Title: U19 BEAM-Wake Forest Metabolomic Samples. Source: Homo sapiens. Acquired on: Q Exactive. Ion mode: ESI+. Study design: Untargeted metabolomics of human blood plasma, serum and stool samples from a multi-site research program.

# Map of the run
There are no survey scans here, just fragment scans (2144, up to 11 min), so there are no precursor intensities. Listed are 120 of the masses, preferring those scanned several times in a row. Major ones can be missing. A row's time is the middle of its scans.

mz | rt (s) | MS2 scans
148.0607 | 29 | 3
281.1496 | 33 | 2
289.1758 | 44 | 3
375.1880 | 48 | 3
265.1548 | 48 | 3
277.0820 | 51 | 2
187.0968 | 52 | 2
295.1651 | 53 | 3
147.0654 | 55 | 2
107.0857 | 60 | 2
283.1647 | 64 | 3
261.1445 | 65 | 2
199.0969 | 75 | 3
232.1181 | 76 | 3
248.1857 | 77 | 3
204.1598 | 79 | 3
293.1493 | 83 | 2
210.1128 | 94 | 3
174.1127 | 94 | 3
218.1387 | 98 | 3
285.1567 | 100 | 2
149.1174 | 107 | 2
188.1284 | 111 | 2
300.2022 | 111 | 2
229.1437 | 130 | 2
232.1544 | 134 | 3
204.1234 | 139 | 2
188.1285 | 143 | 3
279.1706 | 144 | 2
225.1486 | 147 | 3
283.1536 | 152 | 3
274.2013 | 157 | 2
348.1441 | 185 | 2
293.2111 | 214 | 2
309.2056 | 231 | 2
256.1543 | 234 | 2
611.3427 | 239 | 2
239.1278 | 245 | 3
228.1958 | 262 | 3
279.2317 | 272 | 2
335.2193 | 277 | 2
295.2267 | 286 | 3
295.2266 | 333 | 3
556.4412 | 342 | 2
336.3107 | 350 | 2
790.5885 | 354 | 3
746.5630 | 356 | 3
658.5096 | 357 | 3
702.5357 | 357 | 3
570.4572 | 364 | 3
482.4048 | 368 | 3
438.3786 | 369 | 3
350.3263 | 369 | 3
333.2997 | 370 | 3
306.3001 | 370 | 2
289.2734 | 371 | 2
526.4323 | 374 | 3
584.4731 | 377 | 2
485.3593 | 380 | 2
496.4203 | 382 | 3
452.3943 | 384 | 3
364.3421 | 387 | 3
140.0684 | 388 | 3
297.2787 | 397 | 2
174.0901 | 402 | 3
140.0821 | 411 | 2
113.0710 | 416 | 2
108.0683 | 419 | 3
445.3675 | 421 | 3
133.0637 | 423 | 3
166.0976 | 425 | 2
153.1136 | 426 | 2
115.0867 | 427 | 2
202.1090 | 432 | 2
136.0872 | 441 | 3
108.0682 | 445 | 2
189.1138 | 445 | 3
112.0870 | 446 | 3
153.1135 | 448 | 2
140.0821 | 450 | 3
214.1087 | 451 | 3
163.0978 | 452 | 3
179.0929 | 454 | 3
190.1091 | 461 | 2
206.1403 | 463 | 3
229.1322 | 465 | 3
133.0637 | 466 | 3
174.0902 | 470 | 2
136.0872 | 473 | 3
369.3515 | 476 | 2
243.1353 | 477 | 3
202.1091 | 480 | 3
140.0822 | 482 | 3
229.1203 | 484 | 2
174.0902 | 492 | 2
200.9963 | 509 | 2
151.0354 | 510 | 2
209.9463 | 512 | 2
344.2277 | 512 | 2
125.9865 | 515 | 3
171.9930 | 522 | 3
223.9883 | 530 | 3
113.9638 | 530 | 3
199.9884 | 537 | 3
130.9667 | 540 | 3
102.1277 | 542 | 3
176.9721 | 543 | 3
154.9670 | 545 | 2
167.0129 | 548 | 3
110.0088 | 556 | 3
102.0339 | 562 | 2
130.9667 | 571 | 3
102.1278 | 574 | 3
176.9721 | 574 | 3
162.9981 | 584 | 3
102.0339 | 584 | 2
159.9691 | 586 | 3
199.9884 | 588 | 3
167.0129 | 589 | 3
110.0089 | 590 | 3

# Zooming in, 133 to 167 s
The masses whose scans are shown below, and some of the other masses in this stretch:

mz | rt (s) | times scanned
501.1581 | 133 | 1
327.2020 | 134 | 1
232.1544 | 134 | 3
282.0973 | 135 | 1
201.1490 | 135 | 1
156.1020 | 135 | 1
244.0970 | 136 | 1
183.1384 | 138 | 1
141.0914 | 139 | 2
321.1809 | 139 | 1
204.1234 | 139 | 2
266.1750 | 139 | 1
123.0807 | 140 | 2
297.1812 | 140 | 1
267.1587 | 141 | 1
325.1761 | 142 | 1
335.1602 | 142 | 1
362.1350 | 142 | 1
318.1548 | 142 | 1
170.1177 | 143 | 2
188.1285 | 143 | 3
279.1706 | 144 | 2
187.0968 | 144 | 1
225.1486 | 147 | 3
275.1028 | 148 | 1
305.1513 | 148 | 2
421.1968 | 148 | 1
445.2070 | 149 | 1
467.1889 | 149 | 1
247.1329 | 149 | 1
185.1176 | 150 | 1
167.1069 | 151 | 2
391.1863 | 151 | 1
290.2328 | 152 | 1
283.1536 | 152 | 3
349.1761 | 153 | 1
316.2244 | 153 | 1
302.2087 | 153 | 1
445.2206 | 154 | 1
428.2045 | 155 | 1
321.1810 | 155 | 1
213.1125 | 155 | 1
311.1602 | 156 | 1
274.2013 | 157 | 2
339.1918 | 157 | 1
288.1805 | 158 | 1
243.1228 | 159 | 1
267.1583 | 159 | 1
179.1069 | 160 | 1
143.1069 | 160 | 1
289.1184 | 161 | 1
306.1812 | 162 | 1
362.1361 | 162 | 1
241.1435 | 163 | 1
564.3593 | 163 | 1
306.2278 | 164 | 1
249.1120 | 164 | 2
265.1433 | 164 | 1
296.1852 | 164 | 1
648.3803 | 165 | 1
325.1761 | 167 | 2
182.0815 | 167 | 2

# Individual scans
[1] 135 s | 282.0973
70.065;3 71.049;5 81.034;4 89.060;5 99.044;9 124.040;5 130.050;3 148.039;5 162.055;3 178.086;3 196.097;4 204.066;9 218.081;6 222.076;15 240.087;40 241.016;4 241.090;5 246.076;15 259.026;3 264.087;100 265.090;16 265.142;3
Likely formula C13H15NO6 ([M+H]+, ion C13H16NO6+). Confidence 0.87.
Peak formulas, by exact mass: 264.087 C13H14NO5+ loss of H2O; 246.076 C13H12NO4+ loss of 2 H2O; 240.087 C11H14NO5+ loss of C2H2O; 222.076 C11H12NO4+ loss of C2H4O2; 218.081 C12H12NO3+ loss of CH2O2 + H2O; 204.066 C11H10NO3+ loss of C2H6O3; 196.097 C10H14NO3+ loss of C3H2O3; 148.039 C8H6NO2+; 124.040 C6H6NO2+; 99.044 C5H7O2+; 89.060 C4H9O2+; 71.049 C4H7O+

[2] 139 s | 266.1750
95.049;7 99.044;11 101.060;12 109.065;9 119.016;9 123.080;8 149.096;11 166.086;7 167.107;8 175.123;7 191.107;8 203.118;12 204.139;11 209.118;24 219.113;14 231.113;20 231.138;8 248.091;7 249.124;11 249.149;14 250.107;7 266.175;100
Composition C15H24NO3+; not identified further. Confidence 0.99.
Peak formulas, by exact mass: 266.175 C15H24NO3+ (precursor); 249.149 C15H21O3+ loss of NH3; 231.138 C15H19O2+ loss of H2O + NH3; 209.118 C12H17O3+ loss of C3H7N; 204.139 C13H18NO+ loss of C2H6O2; 191.107 C12H15O2+ loss of C3H9NO; 167.107 C10H15O2+ loss of C5H9NO; 166.086 C9H12NO2+; 149.096 C10H13O+; 123.080 C8H11O+; 109.065 C7H9O+; 101.060 C5H9O2+; 99.044 C5H7O2+; 95.049 C6H7O+

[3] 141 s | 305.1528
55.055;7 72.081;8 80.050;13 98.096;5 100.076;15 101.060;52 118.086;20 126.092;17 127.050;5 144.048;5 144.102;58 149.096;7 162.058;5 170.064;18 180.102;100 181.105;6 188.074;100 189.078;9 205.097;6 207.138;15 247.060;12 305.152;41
Likely formula C13H24N2O4S ([M+H]+, ion C13H25N2O4S+). Confidence 0.80.
Peak formulas, by exact mass: 305.152 C13H25N2O4S+ (precursor); 207.138 C13H19O2+; 205.097 C11H13N2O2+; 188.074 C8H14NO2S+; 180.102 C10H14NO2+; 170.064 C8H12NOS+; 162.058 C6H12NO2S+; 149.096 C10H13O+; 144.102 C7H14NO2+; 144.048 C6H10NOS+; 127.050 C5H7N2O2+; 126.092 C7H12NO+; 118.086 C5H12NO2+; 101.060 C5H9O2+; 100.076 C5H10NO+; 98.096 C6H12N+; 80.050 C5H6N+; 72.081 C4H10N+; 55.055 C4H7+

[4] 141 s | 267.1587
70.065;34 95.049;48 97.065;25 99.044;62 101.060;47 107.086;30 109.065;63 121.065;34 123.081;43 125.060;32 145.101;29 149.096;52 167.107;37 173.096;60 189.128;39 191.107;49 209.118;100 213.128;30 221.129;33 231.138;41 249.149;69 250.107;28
Mass differences fit H2O to 249.149, 2 H2O to 231.138, 3 H2O to 213.128. Low-mass fragments fit 167.107 C10H15O2+, 149.096 C10H13O+, 145.101 C11H13+, 125.060 C7H9O2+, 123.081 C8H11O+, 121.065 C8H9O+, 109.065 C7H9O+, 107.086 C8H11+, 101.060 C5H9O2+, 99.044 C5H7O2+, 97.065 C6H9O+, 95.049 C6H7O+, 70.065 C4H8N+. Often a marker: 70.065 (proline immonium); isomers are possible.

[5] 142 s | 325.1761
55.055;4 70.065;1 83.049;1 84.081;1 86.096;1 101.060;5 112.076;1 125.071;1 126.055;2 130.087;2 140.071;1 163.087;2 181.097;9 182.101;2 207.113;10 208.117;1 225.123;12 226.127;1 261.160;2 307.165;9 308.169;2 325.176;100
Tentative composition C16H25N2O5+. Confidence 0.80.
Peak formulas, by exact mass: 325.176 C16H25N2O5+ (precursor); 307.165 C16H23N2O4+ loss of H2O; 261.160 C15H21N2O2+ loss of CH2O2 + H2O; 225.123 C11H17N2O3+; 207.113 C11H15N2O2+; 181.097 C9H13N2O2+; 163.087 C9H11N2O+; 140.071 C7H10NO2+; 130.087 C6H12NO2+; 126.055 C6H8NO2+; 125.071 C6H9N2O+; 112.076 C6H10NO+; 101.060 C5H9O2+; 86.096 C5H12N+; 84.081 C5H10N+; 83.049 C5H7O+; 70.065 C4H8N+; 55.055 C4H7+

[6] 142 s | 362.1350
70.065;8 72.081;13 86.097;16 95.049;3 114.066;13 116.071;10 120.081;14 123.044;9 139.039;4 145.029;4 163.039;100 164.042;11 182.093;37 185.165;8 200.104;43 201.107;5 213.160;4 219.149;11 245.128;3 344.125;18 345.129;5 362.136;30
Mass differences fit H2O to 344.125. Ranked ion formulas (unconfirmed): C17H20N3O6+, score 0.83. The first would be C17H19N3O6 as [M+H]+. Assuming C17H20N3O6+: peaks explained: 344.125 C17H18N3O5+, 200.104 C8H14N3O3+, 182.093 C8H12N3O2+, 163.039 C9H7O3+, 123.044 C7H7O2+, 120.081 C8H10N+, 116.071 C5H10NO2+, 114.066 C4H8N3O+, 86.097 C5H12N+, 72.081 C4H10N+, 70.065 C4H8N+.

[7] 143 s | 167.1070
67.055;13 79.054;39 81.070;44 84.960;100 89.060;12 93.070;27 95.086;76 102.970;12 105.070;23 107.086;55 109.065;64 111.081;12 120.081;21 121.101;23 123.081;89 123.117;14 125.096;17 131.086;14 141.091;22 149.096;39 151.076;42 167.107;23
Mass differences fit H2O to 149.096, C2H2O to 125.096, CH2O2 to 121.101, C2H4O2 to 107.086. Low-mass fragments fit 151.076 C9H11O2+, 149.096 C10H13O+, 141.091 C8H13O2+, 125.096 C8H13O+, 123.117 C9H15+, 123.081 C8H11O+, 121.101 C9H13+, 120.081 C8H10N+, 111.081 C7H11O+, 109.065 C7H9O+, 107.086 C8H11+, 105.070 C8H9+, 95.086 C7H11+, 93.070 C7H9+, 89.060 C4H9O2+, 81.070 C6H9+, 79.054 C6H7+, 67.055 C5H7+. Often a marker: 120.081 (phenylalanine immonium); isomers are possible.

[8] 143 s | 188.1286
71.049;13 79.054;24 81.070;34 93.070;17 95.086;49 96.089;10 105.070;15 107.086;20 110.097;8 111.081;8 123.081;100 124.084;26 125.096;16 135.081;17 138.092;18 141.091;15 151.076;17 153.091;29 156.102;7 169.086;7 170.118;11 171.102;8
Likely formula C9H14O3 ([M+NH4]+, ion C9H18NO3+). A better scan would help confirm this. Confidence 0.79.
Peak formulas, by exact mass: 171.102 C9H15O3+ loss of NH3; 170.118 C9H16NO2+ loss of H2O; 156.102 C8H14NO2+ loss of CH4O; 153.091 C9H13O2+ loss of H2O + NH3; 141.091 C8H13O2+ loss of CH5NO; 135.081 C9H11O+ loss of 2 H2O + NH3; 125.096 C8H13O+ loss of CH5NO2; 123.081 C8H11O+; 111.081 C7H11O+ loss of C2H7NO2; 107.086 C8H11+; 105.070 C8H9+; 95.086 C7H11+ loss of C2H7NO3; 93.070 C7H9+; 81.070 C6H9+; 79.054 C6H7+; 71.049 C4H7O+

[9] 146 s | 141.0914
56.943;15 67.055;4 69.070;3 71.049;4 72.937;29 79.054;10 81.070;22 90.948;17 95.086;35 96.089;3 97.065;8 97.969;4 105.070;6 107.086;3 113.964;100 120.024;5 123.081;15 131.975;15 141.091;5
Composition C8H13O2+; not identified further. Some main peaks are unassigned, so the spectrum may be mixed.

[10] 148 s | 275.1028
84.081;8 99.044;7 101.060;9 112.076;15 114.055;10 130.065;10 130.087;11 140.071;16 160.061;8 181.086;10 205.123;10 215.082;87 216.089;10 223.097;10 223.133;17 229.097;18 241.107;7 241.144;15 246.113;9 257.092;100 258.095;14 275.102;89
Likely formula C14H14N2O4 ([M+H]+, ion C14H15N2O4+). Confidence 0.75.
Peak formulas, by exact mass: 275.102 C14H15N2O4+ (precursor); 257.092 C14H13N2O3+ loss of H2O; 229.097 C13H13N2O2+ loss of CH2O2; 216.089 C12H12N2O2+•; 215.082 C12H11N2O2+ loss of C2H4O2; 181.086 C10H13O3+ loss of C4H2N2O; 160.061 C6H10NO4+; 140.071 C7H10NO2+; 130.065 C9H8N+; 114.055 C5H8NO2+; 112.076 C6H10NO+; 101.060 C5H9O2+; 99.044 C5H7O2+; 84.081 C5H10N+

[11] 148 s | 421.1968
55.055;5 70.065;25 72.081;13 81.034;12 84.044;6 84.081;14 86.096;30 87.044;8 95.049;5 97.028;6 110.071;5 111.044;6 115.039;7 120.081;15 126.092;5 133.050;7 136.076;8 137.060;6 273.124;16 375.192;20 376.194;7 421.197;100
Formula C21H28N2O7 ([M+H]+), rings plus double bonds: 9. No structure assigned.
Peak formulas, by exact mass: 421.197 C21H29N2O7+ (precursor); 375.192 C20H27N2O5+ loss of CH2O2; 273.124 C15H17N2O3+; 137.060 C8H9O2+; 136.076 C8H10NO+; 133.050 C5H9O4+; 126.092 C7H12NO+; 120.081 C8H10N+; 115.039 C5H7O3+; 111.044 C6H7O2+; 97.028 C5H5O2+; 95.049 C6H7O+; 87.044 C4H7O2+; 86.096 C5H12N+; 84.081 C5H10N+; 84.044 C4H6NO+; 81.034 C5H5O+; 72.081 C4H10N+; 70.065 C4H8N+; 55.055 C4H7+

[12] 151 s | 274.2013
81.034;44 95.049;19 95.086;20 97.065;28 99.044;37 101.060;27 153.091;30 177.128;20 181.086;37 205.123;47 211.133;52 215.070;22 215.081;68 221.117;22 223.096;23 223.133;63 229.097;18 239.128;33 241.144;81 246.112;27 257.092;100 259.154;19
Tentative composition C14H28NO4+. A better scan would help confirm this.

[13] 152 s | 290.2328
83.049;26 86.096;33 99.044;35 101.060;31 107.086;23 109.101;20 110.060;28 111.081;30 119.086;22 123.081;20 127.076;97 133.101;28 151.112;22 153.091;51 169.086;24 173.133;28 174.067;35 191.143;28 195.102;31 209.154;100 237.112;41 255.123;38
Tentative composition C15H32NO4+. Confidence 0.74.
Peak formulas, by exact mass: 209.154 C13H21O2+; 191.143 C13H19O+; 173.133 C13H17+; 153.091 C9H13O2+; 151.112 C10H15O+; 133.101 C10H13+; 127.076 C7H11O2+; 123.081 C8H11O+; 119.086 C9H11+; 111.081 C7H11O+; 109.101 C8H13+; 107.086 C8H11+; 101.060 C5H9O2+; 99.044 C5H7O2+; 83.049 C5H7O+

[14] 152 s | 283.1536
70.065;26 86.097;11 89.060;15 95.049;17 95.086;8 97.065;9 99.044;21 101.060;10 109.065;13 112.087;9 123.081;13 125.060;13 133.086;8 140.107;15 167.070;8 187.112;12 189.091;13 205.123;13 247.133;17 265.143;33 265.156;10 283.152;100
Mass differences fit H2O to 265.143, 2 H2O to 247.133. Low-mass fragments fit 167.070 C9H11O3+, 140.107 C8H14NO+, 133.086 C6H13O3+, 125.060 C7H9O2+, 123.081 C8H11O+, 112.087 C5H10N3+, 109.065 C7H9O+, 101.060 C5H9O2+, 99.044 C5H7O2+, 97.065 C6H9O+, 95.086 C7H11+, 95.049 C6H7O+, 89.060 C4H9O2+, 86.097 C5H12N+, 70.065 C4H8N+. Often a marker: 133.086 (polyethylene glycol unit), 89.060 (polyethylene glycol unit), 86.097 (leucine or isoleucine immonium); isomers are possible.

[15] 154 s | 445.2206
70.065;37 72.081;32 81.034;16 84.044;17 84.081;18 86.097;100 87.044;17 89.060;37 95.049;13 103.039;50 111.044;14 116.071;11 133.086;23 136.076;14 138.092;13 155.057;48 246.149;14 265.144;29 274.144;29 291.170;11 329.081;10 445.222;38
Low-mass fragments fit 138.092 C8H12NO+, 136.076 C8H10NO+, 133.086 C6H13O3+, 116.071 C5H10NO2+, 111.044 C6H7O2+, 103.039 C4H7O3+, 95.049 C6H7O+, 89.060 C4H9O2+, 87.044 C4H7O2+, 86.097 C5H12N+, 84.081 C5H10N+, 84.044 C4H6NO+, 81.034 C5H5O+, 72.081 C4H10N+, 70.065 C4H8N+. Often a marker: 133.086 (polyethylene glycol unit), 89.060 (polyethylene glycol unit), 86.097 (leucine or isoleucine immonium); isomers are possible.

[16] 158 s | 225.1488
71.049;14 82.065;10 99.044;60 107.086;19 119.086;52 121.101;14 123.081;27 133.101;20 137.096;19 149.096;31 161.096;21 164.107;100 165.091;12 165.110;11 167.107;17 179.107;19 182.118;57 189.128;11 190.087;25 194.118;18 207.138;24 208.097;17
Likely formula C13H20O3 ([M+H]+, ion C13H21O3+). Confidence 0.96.
Peak formulas, by exact mass: 207.138 C13H19O2+ loss of H2O; 189.128 C13H17O+ loss of 2 H2O; 179.107 C11H15O2+ loss of C2H6O; 167.107 C10H15O2+ loss of C3H6O; 165.091 C10H13O2+ loss of C3H8O; 161.096 C11H13O+; 149.096 C10H13O+ loss of C3H8O2; 137.096 C9H13O+ loss of C4H8O2; 133.101 C10H13+ loss of C3H8O3; 123.081 C8H11O+; 121.101 C9H13+; 119.086 C9H11+; 107.086 C8H11+; 99.044 C5H7O2+; 71.049 C4H7O+

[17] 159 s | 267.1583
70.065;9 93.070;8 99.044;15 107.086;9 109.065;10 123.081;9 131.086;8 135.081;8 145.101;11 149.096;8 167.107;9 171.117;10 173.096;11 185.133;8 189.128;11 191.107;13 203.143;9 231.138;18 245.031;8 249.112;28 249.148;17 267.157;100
Mass differences fit H2O to 249.148, 2 H2O to 231.138, CH2O2 + H2O to 203.143. Low-mass fragments fit 149.096 C10H13O+, 145.101 C11H13+, 135.081 C9H11O+, 131.086 C10H11+, 123.081 C8H11O+, 109.065 C7H9O+, 107.086 C8H11+, 99.044 C5H7O2+, 93.070 C7H9+, 70.065 C4H8N+. Often a marker: 70.065 (proline immonium); isomers are possible.

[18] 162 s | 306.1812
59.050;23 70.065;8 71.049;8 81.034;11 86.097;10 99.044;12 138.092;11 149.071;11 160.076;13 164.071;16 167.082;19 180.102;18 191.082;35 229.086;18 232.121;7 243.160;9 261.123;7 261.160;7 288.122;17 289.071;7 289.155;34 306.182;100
Tentative composition C16H24N3O3+. Confidence 0.80.
Peak formulas, by exact mass: 306.182 C16H24N3O3+ (precursor); 289.155 C16H21N2O3+ loss of NH3; 261.160 C15H21N2O2+ loss of CH3NO; 261.123 C14H17N2O3+ loss of C2H7N; 232.121 C13H16N2O2+•; 191.082 C10H11N2O2+; 180.102 C10H14NO2+; 167.082 C8H11N2O2+; 164.071 C9H10NO2+; 160.076 C10H10NO+; 149.071 C8H9N2O+; 138.092 C8H12NO+; 99.044 C5H7O2+; 86.097 C5H12N+; 81.034 C5H5O+; 71.049 C4H7O+; 70.065 C4H8N+; 59.050 C3H7O+

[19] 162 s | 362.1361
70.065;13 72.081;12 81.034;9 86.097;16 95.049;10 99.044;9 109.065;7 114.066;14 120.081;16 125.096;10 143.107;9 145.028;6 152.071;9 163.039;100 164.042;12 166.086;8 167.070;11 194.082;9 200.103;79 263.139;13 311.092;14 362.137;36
Tentative composition C20H21NNaO4+. Confidence 0.68.
Peak formulas, by exact mass: 362.137 C20H21NNaO4+ (precursor); 194.082 C10H12NO3+; 167.070 C9H11O3+; 166.086 C9H12NO2+; 163.039 C9H7O3+; 152.071 C8H10NO2+; 145.028 C9H5O2+; 143.107 C8H15O2+; 125.096 C8H13O+; 120.081 C8H10N+; 109.065 C7H9O+; 99.044 C5H7O2+; 95.049 C6H7O+; 86.097 C5H12N+; 81.034 C5H5O+; 72.081 C4H10N+; 70.065 C4H8N+

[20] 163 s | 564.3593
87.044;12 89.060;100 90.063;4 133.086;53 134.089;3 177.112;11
Neutral formula C24H50O13 ([M+NH4]+); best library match dodecaethylene glycol, SMILES C(COCCOCCOCCOCCO)OCCOCCOCCOCCOCCOCCOCCO.
Peak formulas, by exact mass: 177.112 C8H17O4+ (*CCOCCOCCOCCO); 133.086 C6H13O3+ (*CCOCCOCCO); 89.060 C4H9O2+ (*CCOCCO); 87.044 C4H7O2+

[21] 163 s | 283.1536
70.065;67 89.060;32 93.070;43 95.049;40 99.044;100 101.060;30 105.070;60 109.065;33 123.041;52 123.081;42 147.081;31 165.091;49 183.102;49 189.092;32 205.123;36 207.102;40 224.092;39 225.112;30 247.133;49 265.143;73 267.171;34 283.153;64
Mass differences fit H2O to 265.143, 2 H2O to 247.133. Low-mass fragments fit 123.081 C8H11O+, 109.065 C7H9O+, 105.070 C8H9+, 101.060 C5H9O2+, 99.044 C5H7O2+, 95.049 C6H7O+, 93.070 C7H9+, 89.060 C4H9O2+, 70.065 C4H8N+. Often a marker: 89.060 (polyethylene glycol unit), 70.065 (proline immonium); isomers are possible.

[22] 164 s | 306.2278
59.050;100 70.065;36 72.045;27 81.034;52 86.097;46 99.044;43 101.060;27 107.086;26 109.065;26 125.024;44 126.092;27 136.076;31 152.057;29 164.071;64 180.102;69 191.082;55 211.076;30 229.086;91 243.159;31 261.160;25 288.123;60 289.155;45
Composition C15H32NO5+; not identified further. A better scan would help confirm this. Confidence 0.92.
Peak formulas, by exact mass: 243.159 C13H23O4+; 125.024 C6H5O3+; 109.065 C7H9O+; 107.086 C8H11+; 101.060 C5H9O2+; 99.044 C5H7O2+; 81.034 C5H5O+; 59.050 C3H7O+

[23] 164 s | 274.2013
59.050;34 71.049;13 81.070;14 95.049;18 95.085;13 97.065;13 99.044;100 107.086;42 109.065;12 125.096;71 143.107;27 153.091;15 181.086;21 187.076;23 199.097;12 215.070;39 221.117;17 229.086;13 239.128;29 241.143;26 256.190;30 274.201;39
Tentative composition C14H28NO4+. Confidence 0.89.
Peak formulas, by exact mass: 274.201 C14H28NO4+ (precursor); 256.190 C14H26NO3+ loss of H2O; 143.107 C8H15O2+; 125.096 C8H13O+; 109.065 C7H9O+; 107.086 C8H11+; 99.044 C5H7O2+; 97.065 C6H9O+; 95.085 C7H11+; 95.049 C6H7O+; 81.070 C6H9+; 71.049 C4H7O+; 59.050 C3H7O+

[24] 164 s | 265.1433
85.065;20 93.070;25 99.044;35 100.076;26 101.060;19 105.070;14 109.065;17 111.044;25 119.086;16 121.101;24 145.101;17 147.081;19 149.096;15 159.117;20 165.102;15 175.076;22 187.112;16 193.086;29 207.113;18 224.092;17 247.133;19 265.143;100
Composition C15H21O4+; not identified further. Confidence 1.00.
Peak formulas, by exact mass: 265.143 C15H21O4+ (precursor); 247.133 C15H19O3+ loss of H2O; 193.086 C11H13O3+ loss of C4H8O; 187.112 C13H15O+ loss of C2H6O3; 175.076 C11H11O2+ loss of C4H10O2; 159.117 C12H15+; 149.096 C10H13O+; 147.081 C10H11O+; 145.101 C11H13+; 121.101 C9H13+; 119.086 C9H11+; 111.044 C6H7O2+; 109.065 C7H9O+; 105.070 C8H9+; 101.060 C5H9O2+; 99.044 C5H7O2+; 93.070 C7H9+; 85.065 C5H9O+

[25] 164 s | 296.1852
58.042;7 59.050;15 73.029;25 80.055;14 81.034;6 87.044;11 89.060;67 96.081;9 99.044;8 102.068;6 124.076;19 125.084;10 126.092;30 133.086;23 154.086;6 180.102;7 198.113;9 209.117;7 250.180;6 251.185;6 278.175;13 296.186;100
Composition C16H26NO4+; not identified further. Confidence 0.98.
Peak formulas, by exact mass: 296.186 C16H26NO4+ (precursor); 278.175 C16H24NO3+ loss of H2O; 250.180 C15H24NO2+ loss of CH2O2; 209.117 C12H17O3+ loss of C4H9NO; 198.113 C10H16NO3+ loss of C6H10O; 180.102 C10H14NO2+; 154.086 C8H12NO2+; 126.092 C7H12NO+; 124.076 C7H10NO+; 99.044 C5H7O2+; 96.081 C6H10N+; 87.044 C4H7O2+; 81.034 C5H5O+; 73.029 C3H5O2+; 59.050 C3H7O+

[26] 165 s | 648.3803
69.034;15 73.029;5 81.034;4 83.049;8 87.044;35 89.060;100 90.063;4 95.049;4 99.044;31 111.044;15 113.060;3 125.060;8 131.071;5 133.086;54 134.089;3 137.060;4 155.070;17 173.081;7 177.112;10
Likely formula C28H54O15 ([M+NH4]+, ion C28H58NO15+). Confidence 0.96.
Ranked candidates for C28H54O15 [M+NH4]+: 14% OCCOCCOCCOCCOCCOCCOC1COC2C(OCCOCCOCCOCCOCCO)COC12 (in silico); 86% something else
Peak formulas, by exact mass: 177.112 C8H17O4+; 173.081 C8H13O4+; 155.070 C8H11O3+; 137.060 C8H9O2+; 133.086 C6H13O3+; 131.071 C6H11O3+; 125.060 C7H9O2+; 111.044 C6H7O2+; 99.044 C5H7O2+; 89.060 C4H9O2+; 87.044 C4H7O2+; 83.049 C5H7O+; 81.034 C5H5O+; 73.029 C3H5O2+; 69.034 C4H5O+

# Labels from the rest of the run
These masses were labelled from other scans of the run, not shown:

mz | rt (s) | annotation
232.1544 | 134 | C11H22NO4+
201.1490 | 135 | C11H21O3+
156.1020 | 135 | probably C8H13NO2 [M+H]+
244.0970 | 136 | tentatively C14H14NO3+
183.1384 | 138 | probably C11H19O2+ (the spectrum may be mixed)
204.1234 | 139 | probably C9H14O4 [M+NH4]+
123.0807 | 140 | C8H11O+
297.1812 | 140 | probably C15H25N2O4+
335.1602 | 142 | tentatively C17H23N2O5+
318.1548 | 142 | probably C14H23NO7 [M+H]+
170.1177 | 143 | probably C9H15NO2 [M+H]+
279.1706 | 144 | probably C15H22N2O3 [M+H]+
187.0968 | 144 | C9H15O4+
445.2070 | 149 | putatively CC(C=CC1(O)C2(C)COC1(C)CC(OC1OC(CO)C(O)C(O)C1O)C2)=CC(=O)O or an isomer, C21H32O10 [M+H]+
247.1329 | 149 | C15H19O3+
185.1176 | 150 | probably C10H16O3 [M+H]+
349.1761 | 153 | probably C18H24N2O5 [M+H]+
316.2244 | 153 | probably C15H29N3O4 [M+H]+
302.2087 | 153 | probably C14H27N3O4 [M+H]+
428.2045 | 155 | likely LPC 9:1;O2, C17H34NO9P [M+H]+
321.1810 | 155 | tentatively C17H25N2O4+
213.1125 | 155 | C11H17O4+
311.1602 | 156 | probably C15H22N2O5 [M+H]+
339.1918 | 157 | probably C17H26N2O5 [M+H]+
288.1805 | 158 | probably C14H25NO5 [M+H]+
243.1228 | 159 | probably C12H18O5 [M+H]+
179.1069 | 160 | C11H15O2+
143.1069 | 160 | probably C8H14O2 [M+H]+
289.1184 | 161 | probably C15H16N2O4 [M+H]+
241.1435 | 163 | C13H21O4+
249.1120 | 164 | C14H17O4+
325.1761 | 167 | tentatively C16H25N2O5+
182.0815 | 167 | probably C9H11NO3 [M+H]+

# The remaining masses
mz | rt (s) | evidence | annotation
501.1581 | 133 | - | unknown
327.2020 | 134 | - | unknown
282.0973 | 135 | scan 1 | probably C13H15NO6 [M+H]+
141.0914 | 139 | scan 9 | probably C8H13O2+ (the spectrum may be mixed)
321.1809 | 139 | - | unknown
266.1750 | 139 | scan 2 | C15H24NO3+
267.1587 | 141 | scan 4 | unknown
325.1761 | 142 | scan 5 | tentatively C16H25N2O5+
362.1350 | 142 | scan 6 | unknown
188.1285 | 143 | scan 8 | probably C9H14O3 [M+NH4]+
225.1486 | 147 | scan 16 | probably C13H20O3 [M+H]+
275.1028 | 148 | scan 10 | probably C14H14N2O4 [M+H]+
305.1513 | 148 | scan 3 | probably C13H24N2O4S [M+H]+
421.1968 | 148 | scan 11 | probably C21H28N2O7 [M+H]+
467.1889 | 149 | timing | probably [M+Na]+ of the molecule that gives 445.2070 (C21H32O10)
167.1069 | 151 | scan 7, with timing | probably [M+H-H2O]+ of the molecule that gives 185.1176 (C10H16O3)
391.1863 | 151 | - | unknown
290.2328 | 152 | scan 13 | tentatively C15H32NO4+
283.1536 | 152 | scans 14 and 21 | unknown
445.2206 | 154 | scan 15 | unknown
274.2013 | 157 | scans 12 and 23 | tentatively C14H28NO4+
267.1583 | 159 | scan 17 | unknown
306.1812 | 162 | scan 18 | tentatively C16H24N3O3+
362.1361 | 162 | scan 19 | tentatively C20H21NNaO4+
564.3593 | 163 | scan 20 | putatively dodecaethylene glycol, C24H50O13 [M+NH4]+, usually a lab contaminant
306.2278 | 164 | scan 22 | probably C15H32NO5+
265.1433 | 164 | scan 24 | C15H21O4+
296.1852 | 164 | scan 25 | C16H26NO4+
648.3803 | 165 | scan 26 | probably C28H54O15 [M+NH4]+

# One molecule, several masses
- At 149 s, 2 masses probably come from one molecule, putatively CC(C=CC1(O)C2(C)COC1(C)CC(OC1OC(CO)C(O)C(O)C1O)C2)=CC(=O)O or an isomer (C21H32O10): 445.2070 [M+H]+ and 467.1889 [M+Na]+.
- At 150 s, 2 masses probably come from one molecule, C10H16O3: 185.1176 [M+H]+ and 167.1069 [M+H-H2O]+.